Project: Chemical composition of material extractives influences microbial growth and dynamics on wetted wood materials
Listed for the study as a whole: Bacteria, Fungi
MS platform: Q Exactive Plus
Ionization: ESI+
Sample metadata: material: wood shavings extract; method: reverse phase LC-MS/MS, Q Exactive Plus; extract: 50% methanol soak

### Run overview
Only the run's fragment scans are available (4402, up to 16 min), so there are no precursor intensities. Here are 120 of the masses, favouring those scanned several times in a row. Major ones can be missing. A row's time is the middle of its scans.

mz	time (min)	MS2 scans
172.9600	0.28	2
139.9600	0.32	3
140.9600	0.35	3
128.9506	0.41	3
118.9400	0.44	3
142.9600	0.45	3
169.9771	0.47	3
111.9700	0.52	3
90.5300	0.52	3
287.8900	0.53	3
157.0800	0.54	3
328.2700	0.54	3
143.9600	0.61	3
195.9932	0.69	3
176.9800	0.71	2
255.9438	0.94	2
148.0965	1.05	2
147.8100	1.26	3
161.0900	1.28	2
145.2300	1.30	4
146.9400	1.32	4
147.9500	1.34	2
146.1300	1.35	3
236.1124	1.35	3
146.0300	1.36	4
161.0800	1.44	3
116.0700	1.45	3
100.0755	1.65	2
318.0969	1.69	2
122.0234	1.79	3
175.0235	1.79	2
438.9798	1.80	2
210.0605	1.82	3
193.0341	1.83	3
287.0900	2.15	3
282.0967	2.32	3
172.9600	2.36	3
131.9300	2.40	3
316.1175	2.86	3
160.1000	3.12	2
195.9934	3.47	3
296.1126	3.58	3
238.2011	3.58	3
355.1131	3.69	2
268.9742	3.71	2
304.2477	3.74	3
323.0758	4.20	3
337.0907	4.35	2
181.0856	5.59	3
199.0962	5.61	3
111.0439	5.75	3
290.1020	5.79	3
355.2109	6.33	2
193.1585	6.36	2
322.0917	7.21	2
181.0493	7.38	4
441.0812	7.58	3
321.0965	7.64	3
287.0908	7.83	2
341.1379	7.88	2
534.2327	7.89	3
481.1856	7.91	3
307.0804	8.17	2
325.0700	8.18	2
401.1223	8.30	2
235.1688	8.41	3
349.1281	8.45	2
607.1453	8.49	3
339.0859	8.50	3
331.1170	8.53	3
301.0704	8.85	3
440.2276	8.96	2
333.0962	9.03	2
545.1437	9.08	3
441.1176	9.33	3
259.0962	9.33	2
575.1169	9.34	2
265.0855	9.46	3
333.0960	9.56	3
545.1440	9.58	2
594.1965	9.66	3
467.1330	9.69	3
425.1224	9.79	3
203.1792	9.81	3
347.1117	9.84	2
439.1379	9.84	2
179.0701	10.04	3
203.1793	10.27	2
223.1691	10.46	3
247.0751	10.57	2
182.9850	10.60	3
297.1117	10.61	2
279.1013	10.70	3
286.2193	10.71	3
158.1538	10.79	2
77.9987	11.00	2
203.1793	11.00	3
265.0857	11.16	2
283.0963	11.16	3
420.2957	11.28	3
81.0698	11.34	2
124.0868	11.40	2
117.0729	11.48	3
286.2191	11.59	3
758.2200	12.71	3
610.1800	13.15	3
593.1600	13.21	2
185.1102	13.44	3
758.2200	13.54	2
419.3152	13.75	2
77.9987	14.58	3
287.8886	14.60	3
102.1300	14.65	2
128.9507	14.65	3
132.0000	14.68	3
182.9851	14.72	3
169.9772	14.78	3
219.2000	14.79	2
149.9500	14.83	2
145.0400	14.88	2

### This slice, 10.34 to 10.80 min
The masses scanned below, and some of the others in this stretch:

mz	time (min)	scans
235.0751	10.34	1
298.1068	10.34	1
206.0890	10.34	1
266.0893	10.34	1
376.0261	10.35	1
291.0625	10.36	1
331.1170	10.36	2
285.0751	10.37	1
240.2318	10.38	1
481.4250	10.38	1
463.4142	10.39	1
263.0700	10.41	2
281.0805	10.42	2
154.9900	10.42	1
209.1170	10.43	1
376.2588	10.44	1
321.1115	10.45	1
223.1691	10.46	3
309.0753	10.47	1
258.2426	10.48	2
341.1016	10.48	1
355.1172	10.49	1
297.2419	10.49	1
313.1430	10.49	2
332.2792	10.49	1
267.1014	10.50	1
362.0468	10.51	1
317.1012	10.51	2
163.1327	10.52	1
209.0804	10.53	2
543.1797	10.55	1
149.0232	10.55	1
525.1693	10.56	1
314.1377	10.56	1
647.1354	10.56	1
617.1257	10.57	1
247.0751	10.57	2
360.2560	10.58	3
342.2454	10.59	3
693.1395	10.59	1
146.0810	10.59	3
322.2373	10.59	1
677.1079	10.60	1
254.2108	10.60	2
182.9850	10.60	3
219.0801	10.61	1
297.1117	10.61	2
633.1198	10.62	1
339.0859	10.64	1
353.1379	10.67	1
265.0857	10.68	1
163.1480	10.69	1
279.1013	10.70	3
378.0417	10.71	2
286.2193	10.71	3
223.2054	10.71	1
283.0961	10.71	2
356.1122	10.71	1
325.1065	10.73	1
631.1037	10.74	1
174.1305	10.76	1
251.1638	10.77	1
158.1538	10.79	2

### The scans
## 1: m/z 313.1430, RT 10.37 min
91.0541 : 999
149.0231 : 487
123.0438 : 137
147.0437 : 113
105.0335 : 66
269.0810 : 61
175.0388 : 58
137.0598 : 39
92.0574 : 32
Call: Composition C19H21O4+; not identified further. Likely class: Benzene and substituted derivatives.
Fragment ions:
269.0810 C16H13O4+ loss of C3H8
175.0388 C10H7O3+ loss of C9H14O
149.0231 C8H5O3+ loss of C11H16O
147.0437 C9H7O2+ loss of C10H14O2
123.0438 C7H7O2+ loss of C12H14O2
105.0335 C7H5O+
91.0541 C7H7+

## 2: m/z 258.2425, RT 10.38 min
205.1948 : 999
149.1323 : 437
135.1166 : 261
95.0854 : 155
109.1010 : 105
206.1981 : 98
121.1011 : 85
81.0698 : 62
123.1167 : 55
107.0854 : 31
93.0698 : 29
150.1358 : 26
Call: Tentatively CC(C)(O)C1CCC2(C)CCCC(C)(O)C2C1 (C15H28O2, [M+NH4]+).
Possible structures for C15H28O2 [M+NH4]+ (probability):
CC(C)(O)C1CCC2(C)CCCC(C)(O)C2C1: 64%
Auberganol, CC1C(O)CCC2(C)CCC(C(C)(C)O)CC12: 5%
Cyclonerodiol, CC(C)=CCCC(C)(O)C1CCC(C)(O)C1C: 4%
something else: 27%
Fragment ions:
205.1948 C15H25+ loss of 2 H2O + NH3
135.1166 C10H15+
123.1167 C9H15+
121.1011 C9H13+
109.1010 C8H13+
95.0854 C7H11+
81.0698 C6H9+

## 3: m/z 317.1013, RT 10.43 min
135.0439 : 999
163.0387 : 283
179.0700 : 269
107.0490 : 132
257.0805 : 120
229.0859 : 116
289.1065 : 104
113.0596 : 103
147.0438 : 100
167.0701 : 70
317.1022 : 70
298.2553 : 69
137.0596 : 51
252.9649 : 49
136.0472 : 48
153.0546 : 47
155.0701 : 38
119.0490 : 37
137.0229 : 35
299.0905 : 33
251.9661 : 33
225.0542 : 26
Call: C17H17O6+; most likely C17H16O6 as [M+H]+. No structure assigned.
Possible structures for C17H16O6 [M+H]+ (probability):
COc1cc(C2COc3cc(O)ccc3C2=O)cc(OC)c1O: 10%
violanone, COc1ccc(C2COc3cc(O)ccc3C2=O)c(OC)c1O: 9%
COc1cc(C2COc3cc(O)ccc3C2=O)cc(O)c1OC (in silico): 8%
something else: 73%
Fragment ions:
317.1022 C17H17O6+ (precursor)
289.1065 C16H17O5+ loss of CO
257.0805 C15H13O4+ loss of C2H4O2
229.0859 C14H13O3+ loss of C3H4O3
179.0700 C10H11O3+ loss of C7H6O3
167.0701 C9H11O3+ loss of C8H6O3
163.0387 C9H7O3+ loss of C8H10O3
153.0546 C8H9O3+ loss of C9H8O3
147.0438 C9H7O2+ loss of C8H10O4
137.0596 C8H9O2+ loss of C9H8O4
135.0439 C8H7O2+ loss of C9H10O4
113.0596 C6H9O2+
107.0490 C7H7O+

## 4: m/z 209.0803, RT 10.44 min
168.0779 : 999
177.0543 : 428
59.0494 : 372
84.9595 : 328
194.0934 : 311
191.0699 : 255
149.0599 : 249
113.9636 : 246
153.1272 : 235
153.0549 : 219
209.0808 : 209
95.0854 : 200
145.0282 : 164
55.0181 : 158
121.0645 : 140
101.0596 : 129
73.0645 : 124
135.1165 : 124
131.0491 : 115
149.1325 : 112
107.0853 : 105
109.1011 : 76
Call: Composition C11H13O4+; not identified further.
Fragment ions:
209.0808 C11H13O4+ (precursor)
191.0699 C11H11O3+ loss of H2O
177.0543 C10H9O3+ loss of CH4O
168.0779 C9H12O3+•
153.0549 C8H9O3+ loss of C3H4O
149.0599 C9H9O2+ loss of C2H4O2
145.0282 C9H5O2+
131.0491 C9H7O+ loss of C2H6O3
121.0645 C8H9O+ loss of C3H4O3
109.1011 C8H13+ loss of C3O4
107.0853 C8H11+ loss of C3H2O4
101.0596 C5H9O2+ loss of C6H4O2
95.0854 C7H11+ loss of C4H2O4
73.0645 C4H9O+ loss of C7H4O3
59.0494 C3H7O+ loss of C8H6O3
55.0181 C3H3O+ loss of C8H10O3

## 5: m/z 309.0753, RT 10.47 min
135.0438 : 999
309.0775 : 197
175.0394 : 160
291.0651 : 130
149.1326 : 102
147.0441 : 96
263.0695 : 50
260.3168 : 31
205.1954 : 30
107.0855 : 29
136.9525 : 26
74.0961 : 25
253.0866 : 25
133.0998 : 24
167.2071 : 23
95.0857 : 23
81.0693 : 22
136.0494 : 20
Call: Composition C18H13O5+; not identified further.
Fragment ions:
309.0775 C18H13O5+ (precursor)
291.0651 C18H11O4+ loss of H2O
263.0695 C17H11O3+ loss of CH2O2
175.0394 C10H7O3+ loss of C8H6O2
147.0441 C9H7O2+ loss of C9H6O3
135.0438 C8H7O2+ loss of C10H6O3

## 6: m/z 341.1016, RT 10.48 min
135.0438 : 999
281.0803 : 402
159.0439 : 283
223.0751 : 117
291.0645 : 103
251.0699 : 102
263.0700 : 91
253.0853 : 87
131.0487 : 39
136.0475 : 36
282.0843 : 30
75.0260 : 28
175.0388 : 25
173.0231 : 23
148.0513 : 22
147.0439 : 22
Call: C19H17O6+; most likely C19H16O6 as [M+H]+. No structure assigned.
Fragment ions:
291.0645 C18H11O4+
281.0803 C17H13O4+ loss of C2H4O2
263.0700 C17H11O3+ loss of C2H6O3
253.0853 C16H13O3+ loss of C3H4O3
251.0699 C16H11O3+ loss of C3H6O3
223.0751 C15H11O2+ loss of C4H6O4
159.0439 C10H7O2+ loss of C9H10O4
135.0438 C8H7O2+

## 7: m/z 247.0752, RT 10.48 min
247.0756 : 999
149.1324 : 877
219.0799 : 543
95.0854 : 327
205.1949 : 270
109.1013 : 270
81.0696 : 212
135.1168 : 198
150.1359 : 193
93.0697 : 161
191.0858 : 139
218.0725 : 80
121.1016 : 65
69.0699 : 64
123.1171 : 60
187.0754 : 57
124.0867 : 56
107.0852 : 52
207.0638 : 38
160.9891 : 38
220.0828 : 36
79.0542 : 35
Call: Best ion formula, uncertain: C17H11O2+. This scan alone may not settle the call.

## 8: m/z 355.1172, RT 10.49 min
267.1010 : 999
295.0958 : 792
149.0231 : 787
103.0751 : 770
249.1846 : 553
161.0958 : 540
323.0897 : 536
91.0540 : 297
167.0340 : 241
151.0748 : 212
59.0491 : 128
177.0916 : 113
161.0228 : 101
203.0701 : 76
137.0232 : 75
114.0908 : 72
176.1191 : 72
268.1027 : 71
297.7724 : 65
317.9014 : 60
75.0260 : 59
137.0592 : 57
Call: C20H19O6+; most likely C20H18O6 as [M+H]+. No structure assigned.
Possible structures for C20H18O6 [M+H]+ (probability):
COC1(c2ccc3c(c2O)C=CC(C)(C)O3)Oc2cc(O)ccc2C1=O: 6%
COC1c2ccc3occc3c2OC1(Cc1ccc2c(c1)OCO2)OC: 4%
something else: 90%
Fragment ions:
295.0958 C18H15O4+ loss of C2H4O2
267.1010 C17H15O3+ loss of C3H4O3
203.0701 C12H11O3+ loss of C8H8O3
177.0916 C11H13O2+ loss of C9H6O4
167.0340 C8H7O4+ loss of C12H12O2
161.0958 C11H13O+ loss of C9H6O5
161.0228 C9H5O3+ loss of C11H14O3
151.0748 C9H11O2+
149.0231 C8H5O3+
137.0592 C8H9O2+
137.0232 C7H5O3+
103.0751 C5H11O2+
91.0540 C7H7+
59.0491 C3H7O+

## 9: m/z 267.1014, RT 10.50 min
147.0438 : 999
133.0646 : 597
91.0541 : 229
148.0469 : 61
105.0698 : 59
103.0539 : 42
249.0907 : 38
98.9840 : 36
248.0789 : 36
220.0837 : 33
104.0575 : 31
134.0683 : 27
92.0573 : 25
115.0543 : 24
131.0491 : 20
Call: Composition C17H15O3+; not identified further.
Fragment ions:
147.0438 C9H7O2+ loss of C8H8O
133.0646 C9H9O+ loss of C8H6O2
105.0698 C8H9+ loss of C9H6O3
103.0539 C8H7+ loss of C9H8O3
91.0541 C7H7+ loss of C10H8O3

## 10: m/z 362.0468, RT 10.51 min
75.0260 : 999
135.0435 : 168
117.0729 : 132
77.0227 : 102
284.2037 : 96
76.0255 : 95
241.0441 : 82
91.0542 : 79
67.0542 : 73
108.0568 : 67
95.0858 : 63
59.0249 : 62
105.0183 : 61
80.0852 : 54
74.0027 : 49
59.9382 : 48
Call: Ranked ion formulas (unconfirmed): C12H16N3O6S2+ 0.63. The first would be C12H15N3O6S2 as [M+H]+. Under C12H16N3O6S2+: assigned ions: 135.0435 C8H7O2+, 117.0729 C6H13S+, 105.0183 C3H5O4+, 95.0858 C7H11+, 91.0542 C7H7+, 77.0227 C2H5O3+, 75.0260 C3H7S+, 67.0542 C5H7+.

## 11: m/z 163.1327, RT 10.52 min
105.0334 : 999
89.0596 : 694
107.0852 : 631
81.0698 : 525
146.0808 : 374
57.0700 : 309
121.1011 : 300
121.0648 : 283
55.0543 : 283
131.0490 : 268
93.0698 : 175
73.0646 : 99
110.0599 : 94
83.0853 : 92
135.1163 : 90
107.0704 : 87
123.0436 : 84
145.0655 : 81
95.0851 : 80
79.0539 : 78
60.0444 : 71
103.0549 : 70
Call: C8H19O3+; most likely C8H18O3 as [M+H]+. No structure assigned.

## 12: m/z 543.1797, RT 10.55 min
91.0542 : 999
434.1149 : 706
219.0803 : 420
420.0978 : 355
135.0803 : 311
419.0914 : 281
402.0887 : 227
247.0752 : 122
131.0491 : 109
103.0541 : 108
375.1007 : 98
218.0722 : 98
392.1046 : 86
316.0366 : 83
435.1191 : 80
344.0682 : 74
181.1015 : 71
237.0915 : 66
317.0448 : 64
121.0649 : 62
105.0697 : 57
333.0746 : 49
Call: Ranked ion formulas (unconfirmed): C35H27O6+ 0.58. Under C35H27O6+: peaks explained: 419.0914 C27H15O5+, 375.1007 C26H15O3+, 333.0746 C20H13O5+, 247.0752 C17H11O2+, 237.0915 C16H13O2+, 219.0803 C16H11O+, 181.1015 C14H13+, 135.0803 C9H11O+, 131.0491 C9H7O+, 121.0649 C8H9O+, 105.0697 C8H9+, 103.0541 C8H7+, 91.0542 C7H7+.

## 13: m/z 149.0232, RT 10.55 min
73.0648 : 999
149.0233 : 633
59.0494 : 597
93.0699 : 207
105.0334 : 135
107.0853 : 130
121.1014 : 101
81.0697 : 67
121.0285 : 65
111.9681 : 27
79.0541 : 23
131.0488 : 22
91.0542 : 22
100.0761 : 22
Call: Best ion formula, uncertain: C8H5O3+. May be an in-source fragment. Much of the strong signal is not assigned to this ion.

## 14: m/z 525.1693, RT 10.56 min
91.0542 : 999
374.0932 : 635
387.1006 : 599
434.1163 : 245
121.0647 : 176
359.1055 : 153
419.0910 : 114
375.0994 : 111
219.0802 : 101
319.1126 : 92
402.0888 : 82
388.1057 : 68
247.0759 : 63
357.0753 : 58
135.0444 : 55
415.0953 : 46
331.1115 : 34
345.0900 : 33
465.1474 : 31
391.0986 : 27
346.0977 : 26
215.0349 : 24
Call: Small ions: 121.0647 C8H9O+, 91.0542 C7H7+.

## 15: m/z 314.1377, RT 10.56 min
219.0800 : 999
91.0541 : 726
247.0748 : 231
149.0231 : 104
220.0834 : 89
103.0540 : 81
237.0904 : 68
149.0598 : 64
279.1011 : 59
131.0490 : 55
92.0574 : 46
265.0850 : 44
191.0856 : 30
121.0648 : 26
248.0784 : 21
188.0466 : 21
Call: Best ion formula, uncertain: C18H20NO4+.
Fragment ions:
279.1011 C18H15O3+ loss of H2O + NH3
265.0850 C17H13O3+
247.0748 C17H11O2+
237.0904 C16H13O2+ loss of C2H7NO2
219.0800 C16H11O+
149.0598 C9H9O2+ loss of C9H11NO2
149.0231 C8H5O3+ loss of C10H15NO
131.0490 C9H7O+ loss of C9H13NO3
103.0540 C8H7+
91.0541 C7H7+

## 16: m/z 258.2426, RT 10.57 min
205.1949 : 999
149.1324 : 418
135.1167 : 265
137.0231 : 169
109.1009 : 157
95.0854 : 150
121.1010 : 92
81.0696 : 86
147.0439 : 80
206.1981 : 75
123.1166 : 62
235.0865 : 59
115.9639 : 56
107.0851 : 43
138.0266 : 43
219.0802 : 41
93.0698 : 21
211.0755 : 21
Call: Tentatively CC(C)(O)C1CCC2(C)CCCC(C)(O)C2C1 (C15H28O2, [M+NH4]+).
Possible structures for C15H28O2 [M+NH4]+ (probability):
CC(C)(O)C1CCC2(C)CCCC(C)(O)C2C1: 63%
Auberganol, CC1C(O)CCC2(C)CCC(C(C)(C)O)CC12: 5%
Cyclonerodiol, CC(C)=CCCC(C)(O)C1CCC(C)(O)C1C: 4%
something else: 28%
Fragment ions:
205.1949 C15H25+ loss of 2 H2O + NH3
135.1167 C10H15+
123.1166 C9H15+
121.1010 C9H13+
109.1009 C8H13+
107.0851 C8H11+
95.0854 C7H11+
81.0696 C6H9+

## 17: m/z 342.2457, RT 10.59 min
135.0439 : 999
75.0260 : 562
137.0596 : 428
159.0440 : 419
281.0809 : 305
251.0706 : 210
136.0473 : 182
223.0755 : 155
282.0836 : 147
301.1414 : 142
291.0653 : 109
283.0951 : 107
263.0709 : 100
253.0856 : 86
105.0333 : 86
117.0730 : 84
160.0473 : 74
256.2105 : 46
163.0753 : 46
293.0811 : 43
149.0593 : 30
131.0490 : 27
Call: Best ion formula, uncertain: C19H36NO2S+.
Fragment ions:
163.0753 C10H11O2+
137.0596 C8H9O2+
135.0439 C8H7O2+
117.0730 C6H13S+
105.0333 C7H5O+
75.0260 C3H7S+

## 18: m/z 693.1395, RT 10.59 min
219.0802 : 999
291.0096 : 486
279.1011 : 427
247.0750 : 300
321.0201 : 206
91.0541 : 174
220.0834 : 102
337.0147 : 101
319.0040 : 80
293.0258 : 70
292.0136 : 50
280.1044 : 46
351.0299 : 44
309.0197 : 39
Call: Ranked ion formulas (unconfirmed): C29H29N2O18+ 0.62. Under C29H29N2O18+: assigned ions: 351.0299 C10H11N2O12+, 337.0147 C9H9N2O12+, 321.0201 C9H9N2O11+, 319.0040 C9H7N2O11+, 293.0258 C8H9N2O10+, 291.0096 C8H7N2O10+, 279.1011 C18H15O3+, 247.0750 C17H11O2+, 219.0802 C16H11O+, 91.0541 C7H7+.

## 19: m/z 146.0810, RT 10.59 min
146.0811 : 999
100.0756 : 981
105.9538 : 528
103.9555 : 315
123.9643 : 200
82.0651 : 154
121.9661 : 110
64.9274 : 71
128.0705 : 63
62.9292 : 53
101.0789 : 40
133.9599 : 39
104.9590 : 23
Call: Best ion formula, uncertain: C6H12NO3+.

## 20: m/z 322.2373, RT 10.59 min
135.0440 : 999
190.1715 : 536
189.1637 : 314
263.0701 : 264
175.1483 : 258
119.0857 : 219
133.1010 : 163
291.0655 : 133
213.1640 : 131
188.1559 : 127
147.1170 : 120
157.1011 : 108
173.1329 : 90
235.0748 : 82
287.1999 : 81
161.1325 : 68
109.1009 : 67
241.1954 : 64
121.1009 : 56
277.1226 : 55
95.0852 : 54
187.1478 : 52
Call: C19H32NO3+; most likely C19H28O3 as [M+NH4]+. No structure assigned.
Fragment ions:
287.1999 C19H27O2+ loss of H2O + NH3
241.1954 C18H25+
213.1640 C16H21+
190.1715 C14H22+•
189.1637 C14H21+ loss of C5H11NO3
188.1559 C14H20+•
187.1478 C14H19+ loss of C5H13NO3
175.1483 C13H19+ loss of C6H13NO3
173.1329 C13H17+ loss of C6H15NO3
161.1325 C12H17+ loss of C7H15NO3
157.1011 C12H13+
147.1170 C11H15+ loss of C8H17NO3
135.0440 C8H7O2+ loss of C11H25NO
133.1010 C10H13+ loss of C9H19NO3
121.1009 C9H13+
119.0857 C9H11+
109.1009 C8H13+
95.0852 C7H11+

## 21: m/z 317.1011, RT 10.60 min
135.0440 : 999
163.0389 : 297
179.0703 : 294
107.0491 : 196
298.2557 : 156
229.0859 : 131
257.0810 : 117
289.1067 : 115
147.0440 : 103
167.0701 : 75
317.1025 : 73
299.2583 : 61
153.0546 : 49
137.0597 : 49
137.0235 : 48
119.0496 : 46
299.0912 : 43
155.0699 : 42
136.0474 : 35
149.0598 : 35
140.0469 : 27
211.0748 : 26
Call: C17H17O6+; most likely C17H16O6 as [M+H]+. No structure assigned.
Possible structures for C17H16O6 [M+H]+ (probability):
COc1cc(C2COc3cc(O)ccc3C2=O)cc(OC)c1O: 10%
violanone, COc1ccc(C2COc3cc(O)ccc3C2=O)c(OC)c1O: 9%
COc1cc(C2COc3cc(O)ccc3C2=O)cc(O)c1OC (in silico): 8%
something else: 73%
Fragment ions:
317.1025 C17H17O6+ (precursor)
299.0912 C17H15O5+ loss of H2O
289.1067 C16H17O5+ loss of CO
257.0810 C15H13O4+ loss of C2H4O2
229.0859 C14H13O3+ loss of C3H4O3
179.0703 C10H11O3+ loss of C7H6O3
167.0701 C9H11O3+ loss of C8H6O3
163.0389 C9H7O3+ loss of C8H10O3
155.0699 C8H11O3+ loss of C9H6O3
153.0546 C8H9O3+ loss of C9H8O3
147.0440 C9H7O2+ loss of C8H10O4
137.0597 C8H9O2+ loss of C9H8O4
137.0235 C7H5O3+ loss of C10H12O3
135.0440 C8H7O2+ loss of C9H10O4
119.0496 C8H7O+ loss of C9H10O5
107.0491 C7H7O+

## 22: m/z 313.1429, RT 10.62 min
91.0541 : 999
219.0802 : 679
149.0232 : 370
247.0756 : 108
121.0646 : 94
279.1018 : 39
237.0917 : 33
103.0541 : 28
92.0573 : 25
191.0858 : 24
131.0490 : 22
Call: Tentatively Benzyl butyl phthalate, CCCCOC(=O)c1ccccc1C(=O)OCc1ccccc1 or a related isomer (C19H20O4, [M+H]+). Likely class: Benzene and substituted derivatives.
Fragment ions:
247.0756 C17H11O2+
219.0802 C16H11O+
149.0232 C8H5O3+ loss of C11H16O
121.0646 C8H9O+ loss of C11H12O3
91.0541 C7H7+

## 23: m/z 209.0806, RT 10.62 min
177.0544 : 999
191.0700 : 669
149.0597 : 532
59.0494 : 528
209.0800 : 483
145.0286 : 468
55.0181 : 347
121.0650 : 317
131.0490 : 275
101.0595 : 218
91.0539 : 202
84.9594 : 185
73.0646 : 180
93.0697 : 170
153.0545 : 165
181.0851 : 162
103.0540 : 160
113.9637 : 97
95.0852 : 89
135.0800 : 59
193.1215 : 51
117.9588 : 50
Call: Composition C11H13O4+; not identified further.
Possible structures for C11H12O4 [M+H]+ (probability):
Sinapaldehyde, COc1cc(C=CC=O)cc(OC)c1O: 19%
Methyl ferulate, COC(=O)C=Cc1ccc(O)c(OC)c1: 6%
something else: 75%
Fragment ions:
209.0800 C11H13O4+ (precursor)
191.0700 C11H11O3+ loss of H2O
181.0851 C10H13O3+ loss of CO
177.0544 C10H9O3+ loss of CH4O
153.0545 C8H9O3+ loss of C3H4O
149.0597 C9H9O2+ loss of C2H4O2
145.0286 C9H5O2+
135.0800 C9H11O+ loss of C2H2O3
131.0490 C9H7O+ loss of C2H6O3
121.0650 C8H9O+ loss of C3H4O3
103.0540 C8H7+ loss of C3H6O4
101.0595 C5H9O2+ loss of C6H4O2
95.0852 C7H11+ loss of C4H2O4
93.0697 C7H9+ loss of C4H4O4
91.0539 C7H7+ loss of C4H6O4
73.0646 C4H9O+ loss of C7H4O3
59.0494 C3H7O+ loss of C8H6O3
55.0181 C3H3O+ loss of C8H10O3

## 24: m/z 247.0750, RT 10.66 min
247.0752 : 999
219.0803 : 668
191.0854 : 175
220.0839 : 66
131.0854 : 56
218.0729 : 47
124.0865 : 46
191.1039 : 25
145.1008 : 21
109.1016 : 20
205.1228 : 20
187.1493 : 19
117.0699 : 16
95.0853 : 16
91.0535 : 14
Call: Best ion formula, uncertain: C17H11O2+. May be an in-source fragment.
Fragment ions:
247.0752 C17H11O2+ (precursor)
219.0803 C16H11O+ loss of CO
191.0854 C15H11+ loss of C2O2

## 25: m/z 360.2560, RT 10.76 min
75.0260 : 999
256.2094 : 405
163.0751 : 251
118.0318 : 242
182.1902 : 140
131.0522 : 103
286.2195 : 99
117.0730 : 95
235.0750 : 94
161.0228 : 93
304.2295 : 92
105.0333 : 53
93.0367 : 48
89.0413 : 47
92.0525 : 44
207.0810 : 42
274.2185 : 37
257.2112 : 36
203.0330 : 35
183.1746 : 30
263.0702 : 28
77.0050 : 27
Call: Ranked ion formulas (unconfirmed): C19H38NO3S+ 0.84. The first would be C19H37NO3S as [M+H]+. Under C19H38NO3S+: assigned product ions: 304.2295 C16H34NO2S+, 286.2195 C16H32NOS+, 256.2094 C15H30NS+, 182.1902 C12H24N+, 163.0751 C10H11O2+, 131.0522 C6H11OS+, 118.0318 C4H8NOS+, 117.0730 C6H13S+, 105.0333 C7H5O+, 93.0367 C3H9OS+, 92.0525 C3H10NS+, 89.0413 C4H9S+, 75.0260 C3H7S+.

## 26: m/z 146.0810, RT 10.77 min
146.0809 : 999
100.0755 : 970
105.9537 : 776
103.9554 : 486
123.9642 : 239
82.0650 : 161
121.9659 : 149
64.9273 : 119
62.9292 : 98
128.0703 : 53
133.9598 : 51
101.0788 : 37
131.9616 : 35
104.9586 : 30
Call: Best ion formula, uncertain: C6H12NO3+.

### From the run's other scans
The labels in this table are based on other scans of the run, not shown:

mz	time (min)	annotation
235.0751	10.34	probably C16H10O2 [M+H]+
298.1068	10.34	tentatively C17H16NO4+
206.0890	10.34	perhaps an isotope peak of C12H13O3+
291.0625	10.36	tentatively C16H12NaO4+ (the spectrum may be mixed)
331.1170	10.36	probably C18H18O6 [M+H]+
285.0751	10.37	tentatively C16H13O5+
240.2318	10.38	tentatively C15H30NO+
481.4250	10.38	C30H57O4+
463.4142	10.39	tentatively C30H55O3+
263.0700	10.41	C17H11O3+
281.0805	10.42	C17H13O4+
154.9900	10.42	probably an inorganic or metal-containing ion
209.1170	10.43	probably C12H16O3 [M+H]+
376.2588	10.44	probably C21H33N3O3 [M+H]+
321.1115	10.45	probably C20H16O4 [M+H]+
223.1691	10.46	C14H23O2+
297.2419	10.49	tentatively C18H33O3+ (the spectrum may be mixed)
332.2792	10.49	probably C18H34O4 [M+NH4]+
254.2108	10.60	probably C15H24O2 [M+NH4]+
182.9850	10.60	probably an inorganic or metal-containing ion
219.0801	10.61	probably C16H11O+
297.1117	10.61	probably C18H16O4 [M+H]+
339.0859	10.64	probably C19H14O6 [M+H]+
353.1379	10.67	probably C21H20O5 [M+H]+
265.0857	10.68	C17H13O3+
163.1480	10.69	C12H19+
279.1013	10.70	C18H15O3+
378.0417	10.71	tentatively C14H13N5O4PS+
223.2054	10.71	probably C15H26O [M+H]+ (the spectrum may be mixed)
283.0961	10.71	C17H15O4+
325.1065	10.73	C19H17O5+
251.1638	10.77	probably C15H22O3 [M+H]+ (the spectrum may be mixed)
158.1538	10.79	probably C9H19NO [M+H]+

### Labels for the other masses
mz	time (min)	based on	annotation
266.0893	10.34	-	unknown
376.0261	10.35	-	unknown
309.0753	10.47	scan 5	C18H13O5+
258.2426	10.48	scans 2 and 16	tentatively CC(C)(O)C1CCC2(C)CCCC(C)(O)C2C1, C15H28O2 [M+NH4]+
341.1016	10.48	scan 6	probably C19H16O6 [M+H]+
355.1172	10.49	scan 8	probably C20H18O6 [M+H]+
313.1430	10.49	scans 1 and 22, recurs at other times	tentatively Benzyl butyl phthalate or an isomer, C19H20O4 [M+H]+, usually a lab contaminant (perhaps background, or a peak's tail)
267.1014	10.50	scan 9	C17H15O3+
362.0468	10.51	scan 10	unknown
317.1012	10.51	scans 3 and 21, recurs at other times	probably C17H16O6 [M+H]+ (perhaps background, or a peak's tail)
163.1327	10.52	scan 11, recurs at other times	probably C8H18O3 [M+H]+ (perhaps background, or a peak's tail)
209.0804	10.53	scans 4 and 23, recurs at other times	C11H13O4+ (perhaps background, or a peak's tail)
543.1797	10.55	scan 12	unknown
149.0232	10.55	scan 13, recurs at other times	tentatively C8H5O3+ (the spectrum may be mixed) (perhaps background, or a peak's tail)
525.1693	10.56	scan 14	unknown
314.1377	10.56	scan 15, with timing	probably [M+NH4]+ of the molecule that gives 297.1117 (C18H16O4)
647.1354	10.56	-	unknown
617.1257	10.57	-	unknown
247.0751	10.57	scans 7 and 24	tentatively C17H11O2+
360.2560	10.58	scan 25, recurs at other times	unknown (perhaps background, or a peak's tail)
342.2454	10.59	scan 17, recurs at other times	tentatively C19H36NO2S+ (perhaps background, or a peak's tail)
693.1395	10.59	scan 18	unknown
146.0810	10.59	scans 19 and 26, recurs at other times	tentatively C6H12NO3+ (perhaps background, or a peak's tail)
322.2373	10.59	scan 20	probably C19H28O3 [M+NH4]+
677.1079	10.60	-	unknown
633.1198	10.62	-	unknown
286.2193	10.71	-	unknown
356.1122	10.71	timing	probably [M+NH4]+ of the molecule that gives 339.0859 (C19H14O6)
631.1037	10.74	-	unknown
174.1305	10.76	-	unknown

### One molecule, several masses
- At 10.61 min, 2 masses probably come from one molecule, C18H16O4: 297.1117 [M+H]+ and 314.1377 [M+NH4]+.
- At 10.64 min, 2 masses probably come from one molecule, C19H14O6: 339.0859 [M+H]+ and 356.1122 [M+NH4]+.